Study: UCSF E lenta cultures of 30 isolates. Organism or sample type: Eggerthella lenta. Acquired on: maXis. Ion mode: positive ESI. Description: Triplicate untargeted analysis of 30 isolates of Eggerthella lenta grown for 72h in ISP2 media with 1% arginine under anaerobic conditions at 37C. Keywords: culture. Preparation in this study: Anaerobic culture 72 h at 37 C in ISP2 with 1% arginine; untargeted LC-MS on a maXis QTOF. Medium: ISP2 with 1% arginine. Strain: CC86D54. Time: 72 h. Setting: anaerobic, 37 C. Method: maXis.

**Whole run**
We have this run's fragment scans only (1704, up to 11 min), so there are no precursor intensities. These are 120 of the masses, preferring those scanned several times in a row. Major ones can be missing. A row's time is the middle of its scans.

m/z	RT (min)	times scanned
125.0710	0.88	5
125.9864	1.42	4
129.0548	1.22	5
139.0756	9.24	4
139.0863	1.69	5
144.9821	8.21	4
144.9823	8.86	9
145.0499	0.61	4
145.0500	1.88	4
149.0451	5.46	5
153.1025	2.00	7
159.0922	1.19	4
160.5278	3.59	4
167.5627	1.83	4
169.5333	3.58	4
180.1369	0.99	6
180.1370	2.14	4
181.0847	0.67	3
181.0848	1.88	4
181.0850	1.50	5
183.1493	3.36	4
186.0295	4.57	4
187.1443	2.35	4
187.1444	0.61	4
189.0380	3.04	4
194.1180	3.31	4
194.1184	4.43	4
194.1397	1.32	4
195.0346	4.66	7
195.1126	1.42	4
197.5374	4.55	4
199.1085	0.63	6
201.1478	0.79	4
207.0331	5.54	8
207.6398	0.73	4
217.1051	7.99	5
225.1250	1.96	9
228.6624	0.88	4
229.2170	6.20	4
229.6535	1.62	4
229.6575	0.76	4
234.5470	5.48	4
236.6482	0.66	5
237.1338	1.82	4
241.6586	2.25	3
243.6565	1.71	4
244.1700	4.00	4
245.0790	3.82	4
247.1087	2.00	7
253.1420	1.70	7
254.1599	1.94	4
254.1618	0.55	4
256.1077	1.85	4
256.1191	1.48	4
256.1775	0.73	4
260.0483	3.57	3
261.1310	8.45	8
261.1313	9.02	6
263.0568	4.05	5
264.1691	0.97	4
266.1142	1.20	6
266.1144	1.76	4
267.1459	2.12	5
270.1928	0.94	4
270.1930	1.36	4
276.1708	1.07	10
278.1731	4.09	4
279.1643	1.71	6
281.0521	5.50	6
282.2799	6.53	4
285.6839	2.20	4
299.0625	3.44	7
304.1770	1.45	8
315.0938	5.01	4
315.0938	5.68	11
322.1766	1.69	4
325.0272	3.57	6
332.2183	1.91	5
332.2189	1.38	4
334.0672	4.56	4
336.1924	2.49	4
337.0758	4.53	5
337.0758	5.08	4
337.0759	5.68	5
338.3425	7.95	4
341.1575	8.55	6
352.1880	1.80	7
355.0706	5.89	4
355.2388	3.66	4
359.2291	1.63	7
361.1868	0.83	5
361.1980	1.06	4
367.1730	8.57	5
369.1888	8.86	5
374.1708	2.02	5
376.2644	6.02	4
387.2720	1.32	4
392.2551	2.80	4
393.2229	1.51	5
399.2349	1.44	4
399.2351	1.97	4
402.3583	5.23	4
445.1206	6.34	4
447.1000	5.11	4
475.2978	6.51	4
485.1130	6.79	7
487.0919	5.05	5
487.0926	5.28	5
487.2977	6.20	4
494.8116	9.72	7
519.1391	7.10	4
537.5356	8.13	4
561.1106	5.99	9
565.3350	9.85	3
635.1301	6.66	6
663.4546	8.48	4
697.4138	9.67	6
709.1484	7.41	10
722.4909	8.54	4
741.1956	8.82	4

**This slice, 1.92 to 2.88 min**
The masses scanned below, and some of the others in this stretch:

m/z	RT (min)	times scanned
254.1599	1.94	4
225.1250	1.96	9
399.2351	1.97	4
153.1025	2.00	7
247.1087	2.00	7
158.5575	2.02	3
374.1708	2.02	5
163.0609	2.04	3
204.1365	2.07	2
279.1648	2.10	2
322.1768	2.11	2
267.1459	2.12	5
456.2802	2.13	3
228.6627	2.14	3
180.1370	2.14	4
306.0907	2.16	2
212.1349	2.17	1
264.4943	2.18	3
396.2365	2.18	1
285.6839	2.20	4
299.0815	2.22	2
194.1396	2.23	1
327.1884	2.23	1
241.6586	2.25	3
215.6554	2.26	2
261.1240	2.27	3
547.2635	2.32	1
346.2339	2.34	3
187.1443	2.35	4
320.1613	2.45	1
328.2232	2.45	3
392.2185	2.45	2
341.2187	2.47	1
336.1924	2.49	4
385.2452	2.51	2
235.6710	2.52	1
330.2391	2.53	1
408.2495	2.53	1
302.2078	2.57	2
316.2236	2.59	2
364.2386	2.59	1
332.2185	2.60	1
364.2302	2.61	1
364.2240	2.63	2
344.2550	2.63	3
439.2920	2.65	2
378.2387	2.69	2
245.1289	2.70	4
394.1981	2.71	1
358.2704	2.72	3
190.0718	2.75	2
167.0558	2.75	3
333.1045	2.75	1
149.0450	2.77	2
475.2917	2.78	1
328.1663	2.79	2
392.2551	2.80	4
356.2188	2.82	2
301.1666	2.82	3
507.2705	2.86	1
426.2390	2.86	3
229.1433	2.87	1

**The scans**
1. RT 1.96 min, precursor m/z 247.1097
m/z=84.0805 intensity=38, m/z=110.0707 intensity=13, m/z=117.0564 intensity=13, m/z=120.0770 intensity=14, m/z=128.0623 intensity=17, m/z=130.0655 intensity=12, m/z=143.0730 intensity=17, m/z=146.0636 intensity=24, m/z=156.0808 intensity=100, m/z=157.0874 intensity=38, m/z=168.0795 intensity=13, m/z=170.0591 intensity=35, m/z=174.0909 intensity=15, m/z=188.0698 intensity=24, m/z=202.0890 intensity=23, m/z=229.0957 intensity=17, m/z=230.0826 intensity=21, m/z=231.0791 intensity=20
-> Composition C13H15N2O3+; not identified further. A better scan would help confirm this. Estimated probability 0.95.
Assigned peaks: m/z 84.0805 C5H10N+ (C8H5NO3 lost) | m/z 128.0623 C10H8+• | m/z 130.0655 C9H8N+ (C4H7NO3 lost) | m/z 143.0730 C10H9N+• | m/z 156.0808 C11H10N+ (C2H5NO3 lost) | m/z 174.0909 C11H12NO+ (C2H3NO2 lost) | m/z 188.0698 C11H10NO2+ (C2H5NO lost) | m/z 230.0826 C13H12NO3+ (NH3 lost)

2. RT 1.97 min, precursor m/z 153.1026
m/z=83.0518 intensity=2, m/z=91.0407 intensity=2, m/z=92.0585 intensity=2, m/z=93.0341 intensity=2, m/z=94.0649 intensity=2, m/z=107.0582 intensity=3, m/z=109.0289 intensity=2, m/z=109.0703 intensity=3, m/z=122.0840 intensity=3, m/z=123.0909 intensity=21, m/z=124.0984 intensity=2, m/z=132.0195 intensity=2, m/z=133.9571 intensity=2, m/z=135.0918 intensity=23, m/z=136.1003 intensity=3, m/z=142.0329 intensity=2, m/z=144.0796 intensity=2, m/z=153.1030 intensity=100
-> C8H13N2O+; most likely C8H12N2O as [M+H]+. No structure assigned. A better scan would help confirm this. Estimated probability 0.71.
Assigned peaks: m/z 93.0341 C6H5O+ (C2H8N2 lost) | m/z 94.0649 C6H8N+ (C2H5NO lost) | m/z 122.0840 C7H10N2+• | m/z 123.0909 C7H11N2+ (CH2O lost) | m/z 135.0918 C8H11N2+ (H2O lost) | m/z 136.1003 C8H12N2+• | m/z 153.1030 C8H13N2O+ (precursor)

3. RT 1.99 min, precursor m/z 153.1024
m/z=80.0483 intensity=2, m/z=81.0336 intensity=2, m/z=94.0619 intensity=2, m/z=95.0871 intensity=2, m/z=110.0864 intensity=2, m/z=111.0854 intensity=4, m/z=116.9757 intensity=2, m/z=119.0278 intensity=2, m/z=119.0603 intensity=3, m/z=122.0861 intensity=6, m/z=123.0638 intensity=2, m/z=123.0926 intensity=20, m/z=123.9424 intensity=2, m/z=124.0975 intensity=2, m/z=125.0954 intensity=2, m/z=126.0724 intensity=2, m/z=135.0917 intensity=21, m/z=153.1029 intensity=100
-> C8H13N2O+; most likely C8H12N2O as [M+H]+. No structure assigned. A better scan would help confirm this. Estimated probability 0.93.
Assigned peaks: m/z 81.0336 C5H5O+ (C3H8N2 lost) | m/z 119.0603 C7H7N2+ | m/z 123.0926 C7H11N2+ (CH2O lost) | m/z 135.0917 C8H11N2+ (H2O lost) | m/z 153.1029 C8H13N2O+ (precursor)
Ranked candidates for C8H12N2O [M+H]+: 2-(3,6-dimethylpyrazin-2-yl)ethanol, Cc1cnc(C)c(CCO)n1 (18%) | Cc1cnc(CCO)c(C)n1 (in silico) (5%) | 2-(5,6-dimethylpyrazin-2-yl)ethanol, Cc1ncc(CCO)nc1C (3%) | none of these (74%)

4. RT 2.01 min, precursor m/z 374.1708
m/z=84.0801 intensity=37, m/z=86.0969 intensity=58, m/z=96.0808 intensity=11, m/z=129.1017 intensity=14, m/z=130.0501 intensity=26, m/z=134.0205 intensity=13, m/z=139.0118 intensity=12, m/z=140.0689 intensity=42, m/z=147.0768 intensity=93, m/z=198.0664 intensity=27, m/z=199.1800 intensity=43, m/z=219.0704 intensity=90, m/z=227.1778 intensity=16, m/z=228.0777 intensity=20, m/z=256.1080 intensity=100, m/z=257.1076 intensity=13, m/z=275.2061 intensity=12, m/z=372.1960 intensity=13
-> Ion formula probably C17H25N3NaO5+. This ion alone may not settle the call. Estimated probability 0.69.
Assigned peaks: m/z 84.0801 C5H10N+ | m/z 86.0969 C5H12N+ | m/z 96.0808 C6H10N+ | m/z 129.1017 C6H13N2O+ | m/z 130.0501 C5H8NO3+ | m/z 139.0118 C3H4N2NaO3+ | m/z 140.0689 C5H11NNaO2+ | m/z 147.0768 C5H11N2O3+ | m/z 198.0664 C11H8N3O+ | m/z 199.1800 C11H23N2O+ (C6H2NNaO4 lost) | m/z 256.1080 C14H14N3O2+

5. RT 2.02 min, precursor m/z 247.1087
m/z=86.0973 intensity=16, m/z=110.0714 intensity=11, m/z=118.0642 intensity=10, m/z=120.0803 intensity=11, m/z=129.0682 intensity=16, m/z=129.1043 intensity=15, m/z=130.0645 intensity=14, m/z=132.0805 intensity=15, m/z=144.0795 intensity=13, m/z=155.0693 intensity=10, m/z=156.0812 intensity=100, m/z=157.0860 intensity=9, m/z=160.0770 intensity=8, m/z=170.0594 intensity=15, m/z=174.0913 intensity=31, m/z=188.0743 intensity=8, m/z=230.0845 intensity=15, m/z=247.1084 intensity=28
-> C13H15N2O3+; most likely C13H14N2O3 as [M+H]+. No structure assigned. Estimated probability 0.89.
Assigned peaks: m/z 120.0803 C8H10N+ (C5H5NO3 lost) | m/z 130.0645 C9H8N+ (C4H7NO3 lost) | m/z 132.0805 C9H10N+ (C4H5NO3 lost) | m/z 156.0812 C11H10N+ (C2H5NO3 lost) | m/z 160.0770 C10H10NO+ (C3H5NO2 lost) | m/z 170.0594 C11H8NO+ (C2H7NO2 lost) | m/z 174.0913 C11H12NO+ (C2H3NO2 lost) | m/z 247.1084 C13H15N2O3+ (precursor)
Ranked candidates for C13H14N2O3 [M+H]+: O=C(O)C1Cc2c([nH]c3ccccc23)C(CO)N1 (43%) | 2-amino-5-(1H-indol-3-yl)-4-oxopentanoic acid, NC(CC(=O)Cc1c[nH]c2ccccc12)C(=O)O (4%) | none of these (53%)

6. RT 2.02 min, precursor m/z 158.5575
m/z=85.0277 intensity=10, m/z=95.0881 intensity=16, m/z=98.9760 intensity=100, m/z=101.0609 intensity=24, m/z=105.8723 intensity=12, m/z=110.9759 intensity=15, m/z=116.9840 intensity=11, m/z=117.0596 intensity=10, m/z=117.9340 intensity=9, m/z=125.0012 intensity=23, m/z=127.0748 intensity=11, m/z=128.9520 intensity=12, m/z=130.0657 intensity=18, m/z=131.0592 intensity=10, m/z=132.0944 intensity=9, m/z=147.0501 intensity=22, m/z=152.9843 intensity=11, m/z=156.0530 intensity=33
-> No confident match or formula.

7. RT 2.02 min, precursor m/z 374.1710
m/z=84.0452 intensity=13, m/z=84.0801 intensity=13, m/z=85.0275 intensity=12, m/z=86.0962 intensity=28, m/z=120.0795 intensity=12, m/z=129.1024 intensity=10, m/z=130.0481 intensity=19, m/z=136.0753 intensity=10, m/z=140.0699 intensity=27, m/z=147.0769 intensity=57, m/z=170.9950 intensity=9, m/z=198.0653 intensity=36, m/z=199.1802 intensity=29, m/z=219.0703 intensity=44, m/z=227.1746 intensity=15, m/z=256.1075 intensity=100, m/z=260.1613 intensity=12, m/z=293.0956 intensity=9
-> Ion formula probably C17H25N3NaO5+. This ion alone may not settle the call. Estimated probability 0.70.
Assigned peaks: m/z 84.0452 C4H6NO+ | m/z 84.0801 C5H10N+ | m/z 86.0962 C5H12N+ | m/z 120.0795 C6H11NNa+ | m/z 129.1024 C6H13N2O+ | m/z 130.0481 C3H9NNaO3+ | m/z 136.0753 C8H10NO+ | m/z 140.0699 C7H10NO2+ | m/z 147.0769 C5H11N2O3+ | m/z 199.1802 C11H23N2O+ (C6H2NNaO4 lost) | m/z 227.1746 C12H23N2O2+ (C5H2NNaO3 lost)

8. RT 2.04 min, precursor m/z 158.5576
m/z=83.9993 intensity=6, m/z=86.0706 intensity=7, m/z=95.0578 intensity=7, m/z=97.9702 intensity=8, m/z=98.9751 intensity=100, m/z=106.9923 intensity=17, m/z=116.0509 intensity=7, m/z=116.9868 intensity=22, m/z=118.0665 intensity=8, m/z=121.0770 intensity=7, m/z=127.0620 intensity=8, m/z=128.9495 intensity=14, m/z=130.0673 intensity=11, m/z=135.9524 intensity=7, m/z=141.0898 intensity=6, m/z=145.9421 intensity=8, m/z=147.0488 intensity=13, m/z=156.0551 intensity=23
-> No confident match or formula.

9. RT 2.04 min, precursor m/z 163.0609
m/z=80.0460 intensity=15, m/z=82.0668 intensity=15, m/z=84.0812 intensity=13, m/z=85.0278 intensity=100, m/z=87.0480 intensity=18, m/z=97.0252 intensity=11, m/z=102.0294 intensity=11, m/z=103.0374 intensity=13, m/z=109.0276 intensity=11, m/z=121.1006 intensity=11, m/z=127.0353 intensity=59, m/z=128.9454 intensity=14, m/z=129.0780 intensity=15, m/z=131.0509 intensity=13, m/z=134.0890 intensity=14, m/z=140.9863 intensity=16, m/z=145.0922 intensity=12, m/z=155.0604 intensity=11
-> Small ions: 85.0278 C4H5O2+, 84.0812 C5H10N+.

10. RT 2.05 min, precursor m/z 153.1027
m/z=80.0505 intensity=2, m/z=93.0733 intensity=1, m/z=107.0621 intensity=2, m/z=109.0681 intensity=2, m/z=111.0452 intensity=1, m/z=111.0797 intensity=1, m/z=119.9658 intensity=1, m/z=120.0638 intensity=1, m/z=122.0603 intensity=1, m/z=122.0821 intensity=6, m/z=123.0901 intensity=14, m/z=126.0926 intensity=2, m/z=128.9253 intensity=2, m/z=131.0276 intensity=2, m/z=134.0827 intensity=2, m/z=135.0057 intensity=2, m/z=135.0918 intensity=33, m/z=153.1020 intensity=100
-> C8H13N2O+; most likely C8H12N2O as [M+H]+. No structure assigned. Estimated probability 0.93. Class: Diazines. A better scan would help confirm this.
Assigned peaks: m/z 80.0505 C5H6N+ (C3H7NO lost) | m/z 111.0797 C7H11O+ (CH2N2 lost) | m/z 122.0603 C7H8NO+ (CH5N lost) | m/z 135.0918 C8H11N2+ (H2O lost) | m/z 153.1020 C8H13N2O+ (precursor)
Ranked candidates for C8H12N2O [M+H]+: 2-(3,6-dimethylpyrazin-2-yl)ethanol, Cc1cnc(C)c(CCO)n1 (18%) | Cc1cnc(CCO)c(C)n1 (in silico) (5%) | 2-(5,6-dimethylpyrazin-2-yl)ethanol, Cc1ncc(CCO)nc1C (3%) | none of these (74%)

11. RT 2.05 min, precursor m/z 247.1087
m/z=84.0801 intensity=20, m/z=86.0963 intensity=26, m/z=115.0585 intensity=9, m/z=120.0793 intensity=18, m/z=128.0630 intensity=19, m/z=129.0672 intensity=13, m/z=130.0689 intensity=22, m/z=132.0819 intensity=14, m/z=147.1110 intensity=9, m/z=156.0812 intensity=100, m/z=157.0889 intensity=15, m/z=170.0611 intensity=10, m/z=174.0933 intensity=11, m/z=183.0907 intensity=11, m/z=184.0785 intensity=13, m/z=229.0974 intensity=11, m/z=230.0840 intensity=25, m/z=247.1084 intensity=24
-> Composition C13H15N2O3+; not identified further. A better scan would help confirm this. Estimated probability 0.96.
Assigned peaks: m/z 84.0801 C5H10N+ (C8H5NO3 lost) | m/z 128.0630 C10H8+• | m/z 132.0819 C9H10N+ (C4H5NO3 lost) | m/z 156.0812 C11H10N+ (C2H5NO3 lost) | m/z 157.0889 C11H11N+• | m/z 170.0611 C11H8NO+ (C2H7NO2 lost) | m/z 229.0974 C13H13N2O2+ (H2O lost) | m/z 247.1084 C13H15N2O3+ (precursor)

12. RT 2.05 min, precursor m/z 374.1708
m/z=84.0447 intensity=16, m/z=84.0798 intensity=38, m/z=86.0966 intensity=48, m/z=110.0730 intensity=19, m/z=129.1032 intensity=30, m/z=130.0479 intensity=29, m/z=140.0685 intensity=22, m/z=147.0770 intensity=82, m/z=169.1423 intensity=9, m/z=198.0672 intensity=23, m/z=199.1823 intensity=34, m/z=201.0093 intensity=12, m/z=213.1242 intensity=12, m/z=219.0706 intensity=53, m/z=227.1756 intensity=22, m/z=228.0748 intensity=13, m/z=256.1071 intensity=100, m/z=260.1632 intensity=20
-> Ion formula probably C17H25N3NaO5+. This ion alone may not settle the call. Estimated probability 0.63.
Assigned peaks: m/z 84.0447 C4H6NO+ | m/z 86.0966 C5H12N+ | m/z 129.1032 C6H13N2O+ | m/z 130.0479 C3H9NNaO3+ | m/z 140.0685 C5H11NNaO2+ | m/z 147.0770 C5H11N2O3+ | m/z 198.0672 C11H8N3O+ | m/z 227.1756 C12H23N2O2+ (C5H2NNaO3 lost) | m/z 228.0748 C10H11N3NaO2+ (C7H14O3 lost) | m/z 260.1632 C14H23NNaO2+ (C3H2N2O3 lost)

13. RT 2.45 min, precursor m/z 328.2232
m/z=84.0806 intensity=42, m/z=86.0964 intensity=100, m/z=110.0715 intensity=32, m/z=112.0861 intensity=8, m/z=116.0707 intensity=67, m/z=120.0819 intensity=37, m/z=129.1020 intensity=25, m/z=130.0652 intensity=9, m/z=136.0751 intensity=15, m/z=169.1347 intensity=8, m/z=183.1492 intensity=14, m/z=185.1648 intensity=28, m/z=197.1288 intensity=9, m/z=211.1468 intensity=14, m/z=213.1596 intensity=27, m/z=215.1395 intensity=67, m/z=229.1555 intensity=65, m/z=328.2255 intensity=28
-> C16H30N3O4+; most likely C16H29N3O4 as [M+H]+. No structure assigned. A better scan would help confirm this. Estimated probability 0.93.
Assigned peaks: m/z 84.0806 C5H10N+ | m/z 86.0964 C5H12N+ | m/z 110.0715 C5H8N3+ | m/z 112.0861 C5H10N3+ | m/z 116.0707 C5H10NO2+ | m/z 120.0819 C8H10N+ | m/z 129.1020 C6H13N2O+ (C10H17NO3 lost) | m/z 130.0652 C9H8N+ | m/z 136.0751 C8H10NO+ (C8H20N2O3 lost) | m/z 169.1347 C9H17N2O+ (C7H13NO3 lost) | m/z 183.1492 C10H19N2O+ (C6H11NO3 lost) | m/z 185.1648 C10H21N2O+ (C6H9NO3 lost) | m/z 197.1288 C10H17N2O2+ (C6H13NO2 lost) | m/z 213.1596 C11H21N2O2+ (C5H9NO2 lost) | m/z 215.1395 C10H19N2O3+ (C6H11NO lost) | m/z 229.1555 C11H21N2O3+ (C5H9NO lost) | m/z 328.2255 C16H30N3O4+ (precursor)
Ranked candidates for C16H29N3O4 [M+H]+: Val-Leu-Pro, CC(C)CC(NC(=O)C(N)C(C)C)C(=O)N1CCCC1C(=O)O (4%) | Leu-Val-Pro, CC(C)CC(N)C(=O)NC(C(=O)N1CCCC1C(=O)O)C(C)C (4%) | Val-Ile-Pro, CCC(C)C(NC(=O)C(N)C(C)C)C(=O)N1CCCC1C(=O)O (3%) | Ile-Val-Pro, CCC(C)C(N)C(=O)NC(C(=O)N1CCCC1C(=O)O)C(C)C (3%) | none of these (86%)

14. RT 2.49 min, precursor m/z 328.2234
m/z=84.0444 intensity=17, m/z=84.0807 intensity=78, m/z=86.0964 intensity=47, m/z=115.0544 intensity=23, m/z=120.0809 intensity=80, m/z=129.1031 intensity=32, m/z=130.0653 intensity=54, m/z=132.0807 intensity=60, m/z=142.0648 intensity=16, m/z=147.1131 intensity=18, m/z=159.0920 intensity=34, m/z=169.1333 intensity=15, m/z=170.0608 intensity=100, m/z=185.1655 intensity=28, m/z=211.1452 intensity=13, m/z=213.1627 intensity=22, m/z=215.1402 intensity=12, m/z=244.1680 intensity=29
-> Ion formula probably C16H30N3O4+. Estimated probability 0.59.
Assigned peaks: m/z 84.0444 C4H6NO+ | m/z 84.0807 C5H10N+ | m/z 86.0964 C5H12N+ | m/z 115.0544 C9H7+ | m/z 120.0809 C8H10N+ | m/z 129.1031 C6H13N2O+ (C10H17NO3 lost) | m/z 130.0653 C9H8N+ | m/z 132.0807 C9H10N+ | m/z 142.0648 C10H8N+ | m/z 147.1131 C6H15N2O2+ (C10H15NO2 lost) | m/z 159.0920 C10H11N2+ | m/z 169.1333 C9H17N2O+ (C7H13NO3 lost) | m/z 170.0608 C11H8NO+ | m/z 185.1655 C10H21N2O+ (C6H9NO3 lost) | m/z 211.1452 C11H19N2O2+ (C5H11NO2 lost) | m/z 215.1402 C10H19N2O3+ (C6H11NO lost)

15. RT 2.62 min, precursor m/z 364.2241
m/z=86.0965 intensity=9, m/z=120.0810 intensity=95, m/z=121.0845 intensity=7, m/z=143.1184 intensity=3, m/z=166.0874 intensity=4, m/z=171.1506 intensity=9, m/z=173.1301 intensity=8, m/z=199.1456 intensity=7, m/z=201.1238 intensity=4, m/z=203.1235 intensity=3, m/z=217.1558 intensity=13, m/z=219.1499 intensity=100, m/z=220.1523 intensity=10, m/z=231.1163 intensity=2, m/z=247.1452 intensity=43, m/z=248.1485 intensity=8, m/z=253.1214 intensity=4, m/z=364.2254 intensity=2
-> [M+H]+ of C19H29N3O4; a weak lead is Val-Phe-Val, CC(C)C(N)C(=O)NC(Cc1ccccc1)C(=O)NC(C(=O)O)C(C)C or something close to it. Estimated probability 0.52. Class: Polypeptides.
Assigned peaks: m/z 86.0965 C5H12N+ | m/z 120.0810 C8H10N+ | m/z 166.0874 C9H12NO2+ (C10H18N2O2 lost) | m/z 171.1506 C9H19N2O+ (C10H11NO3 lost) | m/z 199.1456 C10H19N2O2+ (C9H11NO2 lost) | m/z 201.1238 C9H17N2O3+ (C10H13NO lost) | m/z 217.1558 C10H21N2O3+ (C9H9NO lost) | m/z 219.1499 C13H19N2O+ (C6H11NO3 lost) | m/z 247.1452 C14H19N2O2+ (C5H11NO2 lost) | m/z 364.2254 C19H30N3O4+ (precursor)

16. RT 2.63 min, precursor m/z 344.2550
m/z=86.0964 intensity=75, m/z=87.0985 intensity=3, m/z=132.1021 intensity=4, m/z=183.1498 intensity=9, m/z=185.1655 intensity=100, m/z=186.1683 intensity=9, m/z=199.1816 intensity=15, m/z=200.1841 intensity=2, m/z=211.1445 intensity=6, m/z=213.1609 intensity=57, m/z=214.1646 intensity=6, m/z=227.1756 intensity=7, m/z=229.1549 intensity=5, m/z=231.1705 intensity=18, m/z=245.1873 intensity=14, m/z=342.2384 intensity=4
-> [M+H]+ of C17H33N3O4; a weak lead is Ile-Val-Leu, CCC(C)C(N)C(=O)NC(C(=O)NC(CC(C)C)C(=O)O)C(C)C or something close to it. Estimated probability 0.51.
Assigned peaks: m/z 86.0964 C5H12N+ | m/z 132.1021 C6H14NO2+ | m/z 183.1498 C10H19N2O+ (C7H15NO3 lost) | m/z 185.1655 C10H21N2O+ (C7H13NO3 lost) | m/z 199.1816 C11H23N2O+ (C6H11NO3 lost) | m/z 211.1445 C11H19N2O2+ (C6H15NO2 lost) | m/z 213.1609 C11H21N2O2+ (C6H13NO2 lost) | m/z 227.1756 C12H23N2O2+ (C5H11NO2 lost) | m/z 229.1549 C11H21N2O3+ (C6H13NO lost) | m/z 231.1705 C11H23N2O3+ (C6H11NO lost) | m/z 245.1873 C12H25N2O3+ (C5H9NO lost)

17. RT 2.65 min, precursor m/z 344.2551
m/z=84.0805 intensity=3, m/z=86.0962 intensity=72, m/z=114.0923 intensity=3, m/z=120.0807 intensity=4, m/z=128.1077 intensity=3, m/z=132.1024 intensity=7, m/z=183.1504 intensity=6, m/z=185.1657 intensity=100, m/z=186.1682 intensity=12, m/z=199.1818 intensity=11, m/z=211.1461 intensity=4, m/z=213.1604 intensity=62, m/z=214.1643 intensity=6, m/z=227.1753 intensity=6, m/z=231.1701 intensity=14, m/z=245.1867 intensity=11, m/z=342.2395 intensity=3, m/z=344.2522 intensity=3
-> [M+H]+ of C17H33N3O4; a weak lead is Val-Leu-Ile, CCC(C)C(NC(=O)C(CC(C)C)NC(=O)C(N)C(C)C)C(=O)O or something close to it. Estimated probability 0.51. Class: Polypeptides.
Assigned peaks: m/z 86.0962 C5H12N+ | m/z 120.0807 C8H10N+ | m/z 132.1024 C6H14NO2+ | m/z 183.1504 C10H19N2O+ (C7H15NO3 lost) | m/z 185.1657 C10H21N2O+ (C7H13NO3 lost) | m/z 199.1818 C11H23N2O+ (C6H11NO3 lost) | m/z 213.1604 C11H21N2O2+ (C6H13NO2 lost) | m/z 227.1753 C12H23N2O2+ (C5H11NO2 lost) | m/z 231.1701 C11H23N2O3+ (C6H11NO lost) | m/z 245.1867 C12H25N2O3+ (C5H9NO lost) | m/z 344.2522 C17H34N3O4+ (precursor)

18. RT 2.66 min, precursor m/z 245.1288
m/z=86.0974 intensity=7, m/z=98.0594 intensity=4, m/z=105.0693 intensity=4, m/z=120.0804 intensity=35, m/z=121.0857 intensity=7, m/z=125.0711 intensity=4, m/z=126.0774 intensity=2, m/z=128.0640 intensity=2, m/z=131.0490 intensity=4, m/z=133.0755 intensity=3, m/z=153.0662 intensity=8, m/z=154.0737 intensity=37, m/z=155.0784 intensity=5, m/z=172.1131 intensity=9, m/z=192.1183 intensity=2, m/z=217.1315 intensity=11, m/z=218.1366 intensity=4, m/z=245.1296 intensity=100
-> Likely cyclo(L-Phe-D-Pro), O=C1NC(Cc2ccccc2)C(=O)N2CCCC12 or a close isomer (C14H16N2O2, [M+H]+). Estimated probability 0.80.
Assigned peaks: m/z 86.0974 C5H12N+ (C9H5NO2 lost) | m/z 98.0594 C5H8NO+ (C9H9NO lost) | m/z 105.0693 C8H9+ (C6H8N2O2 lost) | m/z 120.0804 C8H10N+ (C6H7NO2 lost) | m/z 125.0711 C6H9N2O+ (C8H8O lost) | m/z 131.0490 C9H7O+ (C5H10N2O lost) | m/z 133.0755 C8H9N2+ (C6H8O2 lost) | m/z 153.0662 C7H9N2O2+ (C7H8 lost) | m/z 154.0737 C7H10N2O2+• | m/z 172.1131 C12H14N+ (C2H3NO2 lost) | m/z 245.1296 C14H17N2O2+ (precursor)

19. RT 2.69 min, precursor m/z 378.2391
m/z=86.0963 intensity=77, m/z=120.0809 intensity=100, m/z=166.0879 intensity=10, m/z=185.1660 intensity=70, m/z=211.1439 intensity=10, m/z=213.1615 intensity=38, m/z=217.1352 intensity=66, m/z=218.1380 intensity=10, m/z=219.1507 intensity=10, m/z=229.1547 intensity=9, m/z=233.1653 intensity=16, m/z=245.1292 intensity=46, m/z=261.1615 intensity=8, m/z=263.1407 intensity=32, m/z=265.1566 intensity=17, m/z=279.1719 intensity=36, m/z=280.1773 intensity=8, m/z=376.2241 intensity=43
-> [M+H]+ of C20H31N3O4; a weak lead is Val-Leu-Phe, CC(C)CC(NC(=O)C(N)C(C)C)C(=O)NC(Cc1ccccc1)C(=O)O or something close to it. Estimated probability 0.51.
Assigned peaks: m/z 86.0963 C5H12N+ | m/z 120.0809 C8H10N+ | m/z 185.1660 C10H21N2O+ (C10H11NO3 lost) | m/z 211.1439 C11H19N2O2+ (C9H13NO2 lost) | m/z 217.1352 C13H17N2O+ (C7H15NO3 lost) | m/z 219.1507 C13H19N2O+ (C7H13NO3 lost) | m/z 229.1547 C11H21N2O3+ (C9H11NO lost) | m/z 233.1653 C14H21N2O+ (C6H11NO3 lost) | m/z 245.1292 C14H17N2O2+ (C6H15NO2 lost) | m/z 261.1615 C15H21N2O2+ (C5H11NO2 lost) | m/z 263.1407 C14H19N2O3+ (C6H13NO lost) | m/z 265.1566 C14H21N2O3+ (C6H11NO lost) | m/z 279.1719 C15H23N2O3+ (C5H9NO lost)

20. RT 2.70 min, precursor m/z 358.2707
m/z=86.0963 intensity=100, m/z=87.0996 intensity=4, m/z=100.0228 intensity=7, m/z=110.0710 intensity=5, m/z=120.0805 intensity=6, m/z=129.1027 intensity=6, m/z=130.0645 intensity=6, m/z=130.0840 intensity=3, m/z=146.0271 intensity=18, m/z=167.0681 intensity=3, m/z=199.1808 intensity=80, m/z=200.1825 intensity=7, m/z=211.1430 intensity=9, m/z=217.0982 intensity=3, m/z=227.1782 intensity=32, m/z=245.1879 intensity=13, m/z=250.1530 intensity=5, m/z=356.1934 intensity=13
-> C18H36N3O4+; most likely C18H35N3O4 as [M+H]+. No structure assigned. Estimated probability 0.93.
Assigned peaks: m/z 86.0963 C5H12N+ | m/z 110.0710 C5H8N3+ | m/z 120.0805 C8H10N+ | m/z 129.1027 C6H13N2O+ | m/z 130.0645 C9H8N+ | m/z 199.1808 C11H23N2O+ (C7H13NO3 lost) | m/z 245.1879 C12H25N2O3+ (C6H11NO lost)
Ranked candidates for C18H35N3O4 [M+H]+: Leu-leu-leu, CC(C)CC(N)C(=O)NC(CC(C)C)C(=O)NC(CC(C)C)C(=O)O (15%) | Ile-Ile-Ile, CCC(C)C(N)C(=O)NC(C(=O)NC(C(=O)O)C(C)CC)C(C)CC (4%) | none of these (81%)

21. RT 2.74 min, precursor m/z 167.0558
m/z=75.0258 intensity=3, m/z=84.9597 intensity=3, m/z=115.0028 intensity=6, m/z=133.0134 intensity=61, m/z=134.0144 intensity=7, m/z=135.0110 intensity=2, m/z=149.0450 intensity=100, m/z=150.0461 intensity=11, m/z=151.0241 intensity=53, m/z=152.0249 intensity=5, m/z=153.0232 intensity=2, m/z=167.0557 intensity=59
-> Ion formula probably C6H15OS2+. This ion alone may not settle the call. Estimated probability 0.90.
Assigned peaks: m/z 133.0134 C5H9S2+ | m/z 149.0450 C6H13S2+ (H2O lost) | m/z 151.0241 C5H11OS2+ (CH4 lost) | m/z 167.0557 C6H15OS2+ (precursor)

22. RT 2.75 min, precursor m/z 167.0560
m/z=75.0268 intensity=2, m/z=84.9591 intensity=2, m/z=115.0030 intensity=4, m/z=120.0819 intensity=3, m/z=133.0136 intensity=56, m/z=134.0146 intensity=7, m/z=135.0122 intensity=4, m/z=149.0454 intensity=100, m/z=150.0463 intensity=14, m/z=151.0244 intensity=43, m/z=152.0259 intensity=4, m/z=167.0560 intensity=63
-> Ion formula probably C5H11O6+. This ion alone may not settle the call. Estimated probability 0.89.
Assigned peaks: m/z 115.0030 C4H3O4+ | m/z 133.0136 C4H5O5+ | m/z 149.0454 C5H9O5+ (H2O lost) | m/z 151.0244 C4H7O6+ (CH4 lost) | m/z 167.0560 C5H11O6+ (precursor)

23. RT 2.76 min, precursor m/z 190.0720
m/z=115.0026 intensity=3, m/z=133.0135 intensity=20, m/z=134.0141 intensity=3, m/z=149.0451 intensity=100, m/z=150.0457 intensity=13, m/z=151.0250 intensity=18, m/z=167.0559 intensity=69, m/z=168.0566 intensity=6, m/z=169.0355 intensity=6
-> Reads as siloxane background ion. Estimated probability 0.95.

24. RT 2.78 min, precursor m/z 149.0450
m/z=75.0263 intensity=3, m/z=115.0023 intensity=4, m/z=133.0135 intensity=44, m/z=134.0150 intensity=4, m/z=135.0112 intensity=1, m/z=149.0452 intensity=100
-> Ion formula probably C5H9O5+. A better scan would help confirm this. Estimated probability 0.89.
Assigned peaks: m/z 115.0023 C4H3O4+ | m/z 133.0135 C4H5O5+ (CH4 lost) | m/z 149.0452 C5H9O5+ (precursor)

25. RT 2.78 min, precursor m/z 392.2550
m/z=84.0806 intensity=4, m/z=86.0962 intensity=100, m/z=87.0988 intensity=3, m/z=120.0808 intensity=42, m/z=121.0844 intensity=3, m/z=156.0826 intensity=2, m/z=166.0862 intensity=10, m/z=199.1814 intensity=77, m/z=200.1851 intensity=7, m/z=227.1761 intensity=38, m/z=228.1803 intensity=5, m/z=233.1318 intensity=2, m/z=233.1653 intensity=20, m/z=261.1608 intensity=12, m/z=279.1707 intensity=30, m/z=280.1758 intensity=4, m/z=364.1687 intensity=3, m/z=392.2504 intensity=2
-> [M+H]+ of C21H33N3O4; a weak lead is Leu-Leu-Phe, CC(C)CC(N)C(=O)NC(CC(C)C)C(=O)NC(Cc1ccccc1)C(=O)O or something close to it. Estimated probability 0.52. Class: Polypeptides.
Assigned peaks: m/z 86.0962 C5H12N+ | m/z 120.0808 C8H10N+ | m/z 166.0862 C9H12NO2+ | m/z 199.1814 C11H23N2O+ (C10H11NO3 lost) | m/z 227.1761 C12H23N2O2+ (C9H11NO2 lost) | m/z 233.1653 C14H21N2O+ (C7H13NO3 lost) | m/z 261.1608 C15H21N2O2+ (C6H13NO2 lost) | m/z 279.1707 C15H23N2O3+ (C6H11NO lost) | m/z 392.2504 C21H34N3O4+ (precursor)
Ranked candidates for C21H33N3O4 [M+H]+: Leu-Leu-Phe, CC(C)CC(N)C(=O)NC(CC(C)C)C(=O)NC(Cc1ccccc1)C(=O)O (21%) | Ile-Leu-Phe, CCC(C)C(N)C(=O)NC(CC(C)C)C(=O)NC(Cc1ccccc1)C(=O)O (5%) | Leu-Ile-Phe, CCC(C)C(NC(=O)C(N)CC(C)C)C(=O)NC(Cc1ccccc1)C(=O)O (5%) | Ile-Ile-Phe, CCC(C)C(N)C(=O)NC(C(=O)NC(Cc1ccccc1)C(=O)O)C(C)CC (4%) | none of these (65%)

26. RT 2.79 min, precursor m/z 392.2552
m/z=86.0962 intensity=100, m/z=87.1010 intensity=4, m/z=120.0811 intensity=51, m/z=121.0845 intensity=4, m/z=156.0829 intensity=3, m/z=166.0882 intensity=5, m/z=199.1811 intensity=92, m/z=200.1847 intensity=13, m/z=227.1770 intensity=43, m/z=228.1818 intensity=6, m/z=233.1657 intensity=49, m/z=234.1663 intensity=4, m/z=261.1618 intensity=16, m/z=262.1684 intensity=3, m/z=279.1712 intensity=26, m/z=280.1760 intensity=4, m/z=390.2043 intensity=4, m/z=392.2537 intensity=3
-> C21H34N3O4+; most likely C21H33N3O4 as [M+H]+. No structure assigned. Estimated probability 1.00. Class: Polypeptides.
Assigned peaks: m/z 86.0962 C5H12N+ | m/z 120.0811 C8H10N+ | m/z 199.1811 C11H23N2O+ (C10H11NO3 lost) | m/z 227.1770 C12H23N2O2+ (C9H11NO2 lost) | m/z 233.1657 C14H21N2O+ (C7H13NO3 lost) | m/z 261.1618 C15H21N2O2+ (C6H13NO2 lost) | m/z 279.1712 C15H23N2O3+ (C6H11NO lost) | m/z 392.2537 C21H34N3O4+ (precursor)
Ranked candidates for C21H33N3O4 [M+H]+: Leu-Leu-Phe, CC(C)CC(N)C(=O)NC(CC(C)C)C(=O)NC(Cc1ccccc1)C(=O)O (14%) | Ile-Leu-Phe, CCC(C)C(N)C(=O)NC(CC(C)C)C(=O)NC(Cc1ccccc1)C(=O)O (5%) | Ile-Ile-Phe, CCC(C)C(N)C(=O)NC(C(=O)NC(Cc1ccccc1)C(=O)O)C(C)CC (4%) | Leu-Ile-Phe, CCC(C)C(NC(=O)C(N)CC(C)C)C(=O)NC(Cc1ccccc1)C(=O)O (3%) | none of these (74%)

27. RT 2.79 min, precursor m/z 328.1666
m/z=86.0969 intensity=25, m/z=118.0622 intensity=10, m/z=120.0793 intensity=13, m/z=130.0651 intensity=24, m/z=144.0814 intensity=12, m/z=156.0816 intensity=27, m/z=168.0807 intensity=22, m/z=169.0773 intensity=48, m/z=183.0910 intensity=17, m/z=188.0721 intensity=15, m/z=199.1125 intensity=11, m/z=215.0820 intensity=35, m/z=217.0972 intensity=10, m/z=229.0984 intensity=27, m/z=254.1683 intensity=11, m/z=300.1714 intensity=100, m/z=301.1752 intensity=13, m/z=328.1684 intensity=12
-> C18H22N3O3+; most likely C18H21N3O3 as [M+H]+. No structure assigned. Estimated probability 0.80.
Assigned peaks: m/z 86.0969 C5H12N+ | m/z 118.0622 C3H8N3O2+ | m/z 130.0651 C9H8N+ (C9H14N2O3 lost) | m/z 144.0814 C10H10N+ (C8H12N2O3 lost) | m/z 156.0816 C11H10N+ (C7H12N2O3 lost) | m/z 168.0807 C12H10N+ (C6H12N2O3 lost) | m/z 169.0773 C11H9N2+ (C7H13NO3 lost) | m/z 183.0910 C12H11N2+ (C6H11NO3 lost) | m/z 188.0721 C11H10NO2+ (C7H12N2O lost) | m/z 199.1125 C14H15O+ (C4H7N3O2 lost) | m/z 215.0820 C12H11N2O2+ (C6H11NO lost) | m/z 217.0972 C12H13N2O2+ (C6H9NO lost) | m/z 229.0984 C13H13N2O2+ (C5H9NO lost) | m/z 300.1714 C17H22N3O2+ (CO lost) | m/z 328.1684 C18H22N3O3+ (precursor)
Ranked candidates for C18H21N3O3 [M+H]+: CC(C)C1NCC2c3[nH]c4ccccc4c3CC(C(=O)O)N2C1=O (in silico) (12%) | none of these (88%)

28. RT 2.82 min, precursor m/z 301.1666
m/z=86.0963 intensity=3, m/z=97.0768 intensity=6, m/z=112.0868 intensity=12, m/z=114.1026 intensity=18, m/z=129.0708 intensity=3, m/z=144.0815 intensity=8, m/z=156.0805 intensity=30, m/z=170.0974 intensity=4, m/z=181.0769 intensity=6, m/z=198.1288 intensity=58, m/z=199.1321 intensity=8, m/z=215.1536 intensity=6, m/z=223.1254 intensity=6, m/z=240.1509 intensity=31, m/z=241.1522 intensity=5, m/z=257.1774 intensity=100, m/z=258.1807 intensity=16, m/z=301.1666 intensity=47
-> Ion formula probably C16H21N4O2+. Estimated probability 0.58.
Assigned peaks: m/z 97.0768 C5H9N2+ | m/z 112.0868 C5H10N3+ (C11H11NO2 lost) | m/z 114.1026 C5H12N3+ (C11H9NO2 lost) | m/z 144.0815 C10H10N+ (C6H11N3O2 lost) | m/z 156.0805 C11H10N+ (C5H11N3O2 lost) | m/z 181.0769 C12H9N2+ (C4H12N2O2 lost) | m/z 198.1288 C14H16N+ (C2H5N3O2 lost) | m/z 215.1536 C14H19N2+ (C2H2N2O2 lost) | m/z 240.1509 C15H18N3+ (CH3NO2 lost) | m/z 257.1774 C15H21N4+ (CO2 lost) | m/z 301.1666 C16H21N4O2+ (precursor)

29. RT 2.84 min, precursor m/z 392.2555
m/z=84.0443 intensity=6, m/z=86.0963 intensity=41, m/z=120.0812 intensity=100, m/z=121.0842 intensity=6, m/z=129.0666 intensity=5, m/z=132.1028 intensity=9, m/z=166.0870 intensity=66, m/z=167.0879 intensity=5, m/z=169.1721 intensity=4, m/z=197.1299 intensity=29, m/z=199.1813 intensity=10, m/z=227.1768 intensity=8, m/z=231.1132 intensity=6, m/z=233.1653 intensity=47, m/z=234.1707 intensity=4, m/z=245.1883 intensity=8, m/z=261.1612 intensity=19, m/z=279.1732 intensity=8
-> [M+H]+ of C21H33N3O4; a weak lead is Phe-Leu-Ile, CCC(C)C(NC(=O)C(CC(C)C)NC(=O)C(N)Cc1ccccc1)C(=O)O or something close to it. Estimated probability 0.51.
Assigned peaks: m/z 84.0443 C4H6NO+ | m/z 86.0963 C5H12N+ | m/z 120.0812 C8H10N+ | m/z 129.0666 C5H9N2O2+ | m/z 132.1028 C6H14NO2+ | m/z 166.0870 C9H12NO2+ | m/z 197.1299 C10H17N2O2+ (C11H17NO2 lost) | m/z 199.1813 C11H23N2O+ (C10H11NO3 lost) | m/z 227.1768 C12H23N2O2+ (C9H11NO2 lost) | m/z 231.1132 C13H15N2O2+ (C8H19NO2 lost) | m/z 233.1653 C14H21N2O+ (C7H13NO3 lost) | m/z 261.1612 C15H21N2O2+ (C6H13NO2 lost)

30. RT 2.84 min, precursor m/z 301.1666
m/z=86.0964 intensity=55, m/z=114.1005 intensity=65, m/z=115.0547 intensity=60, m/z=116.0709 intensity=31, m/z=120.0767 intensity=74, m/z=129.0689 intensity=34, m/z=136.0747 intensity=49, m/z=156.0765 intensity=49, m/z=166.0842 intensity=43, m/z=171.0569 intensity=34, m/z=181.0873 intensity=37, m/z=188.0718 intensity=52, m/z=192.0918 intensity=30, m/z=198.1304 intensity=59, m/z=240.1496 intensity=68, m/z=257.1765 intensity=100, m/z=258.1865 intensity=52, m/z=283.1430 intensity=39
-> Neutral losses: CO2 to 257.1765. Small ions: 156.0765 C6H10N3O2+, 116.0709 C5H10NO2+, 115.0547 C9H7+, 86.0964 C5H12N+. Candidate ion formulas, none certain: C16H21N4O2+, score 0.09.

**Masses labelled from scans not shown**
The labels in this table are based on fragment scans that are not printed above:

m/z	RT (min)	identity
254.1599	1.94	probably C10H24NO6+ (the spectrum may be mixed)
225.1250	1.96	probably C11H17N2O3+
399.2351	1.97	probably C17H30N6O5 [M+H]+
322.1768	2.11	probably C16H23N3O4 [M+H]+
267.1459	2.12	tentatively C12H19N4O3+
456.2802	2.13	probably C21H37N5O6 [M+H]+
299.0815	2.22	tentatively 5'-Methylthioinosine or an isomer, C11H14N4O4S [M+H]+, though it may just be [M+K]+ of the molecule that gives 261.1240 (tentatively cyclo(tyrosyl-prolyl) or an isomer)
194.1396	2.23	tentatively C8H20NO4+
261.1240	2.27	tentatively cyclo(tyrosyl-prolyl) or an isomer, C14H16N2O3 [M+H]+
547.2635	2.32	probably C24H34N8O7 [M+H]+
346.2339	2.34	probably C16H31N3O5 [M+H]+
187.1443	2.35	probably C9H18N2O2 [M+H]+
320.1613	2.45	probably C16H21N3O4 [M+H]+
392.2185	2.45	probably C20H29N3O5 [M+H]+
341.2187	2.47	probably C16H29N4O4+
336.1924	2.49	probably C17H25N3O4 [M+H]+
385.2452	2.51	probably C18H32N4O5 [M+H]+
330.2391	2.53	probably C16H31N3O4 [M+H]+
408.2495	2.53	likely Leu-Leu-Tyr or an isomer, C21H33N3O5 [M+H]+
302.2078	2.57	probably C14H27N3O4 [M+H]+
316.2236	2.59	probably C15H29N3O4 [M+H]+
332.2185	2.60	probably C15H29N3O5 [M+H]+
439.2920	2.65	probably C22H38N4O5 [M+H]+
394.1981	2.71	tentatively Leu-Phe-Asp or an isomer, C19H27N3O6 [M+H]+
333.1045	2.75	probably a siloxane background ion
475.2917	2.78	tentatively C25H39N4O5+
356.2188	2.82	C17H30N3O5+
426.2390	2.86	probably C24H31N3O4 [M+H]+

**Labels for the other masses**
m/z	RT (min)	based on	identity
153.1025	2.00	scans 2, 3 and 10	probably C8H12N2O [M+H]+
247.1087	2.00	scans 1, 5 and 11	probably C13H14N2O3 [M+H]+
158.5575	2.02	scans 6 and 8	unlabelled
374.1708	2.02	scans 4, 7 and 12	tentatively C17H25N3NaO5+
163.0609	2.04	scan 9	unlabelled
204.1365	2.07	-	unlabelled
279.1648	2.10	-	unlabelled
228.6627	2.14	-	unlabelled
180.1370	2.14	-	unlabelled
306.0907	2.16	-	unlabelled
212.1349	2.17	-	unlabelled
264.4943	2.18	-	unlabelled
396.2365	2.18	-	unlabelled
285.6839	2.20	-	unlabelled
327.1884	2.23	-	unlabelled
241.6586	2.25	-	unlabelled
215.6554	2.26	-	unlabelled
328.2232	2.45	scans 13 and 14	probably C16H29N3O4 [M+H]+
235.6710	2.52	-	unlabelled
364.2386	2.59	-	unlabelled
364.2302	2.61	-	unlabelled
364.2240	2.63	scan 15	tentatively Val-Phe-Val or an isomer, C19H29N3O4 [M+H]+
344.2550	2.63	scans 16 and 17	tentatively Ile-Val-Leu or an isomer, C17H33N3O4 [M+H]+
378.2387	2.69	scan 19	tentatively Val-Leu-Phe or an isomer, C20H31N3O4 [M+H]+
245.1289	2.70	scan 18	likely cyclo(L-Phe-D-Pro) or an isomer, C14H16N2O2 [M+H]+
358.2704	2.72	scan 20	probably C18H35N3O4 [M+H]+
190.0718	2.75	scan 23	probably a siloxane background ion
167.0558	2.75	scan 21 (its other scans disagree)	tentatively C6H15OS2+
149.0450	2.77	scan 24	tentatively C5H9O5+
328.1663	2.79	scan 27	probably C18H21N3O3 [M+H]+
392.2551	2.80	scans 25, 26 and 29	tentatively Leu-Leu-Phe or an isomer, C21H33N3O4 [M+H]+
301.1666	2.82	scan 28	tentatively C16H21N4O2+
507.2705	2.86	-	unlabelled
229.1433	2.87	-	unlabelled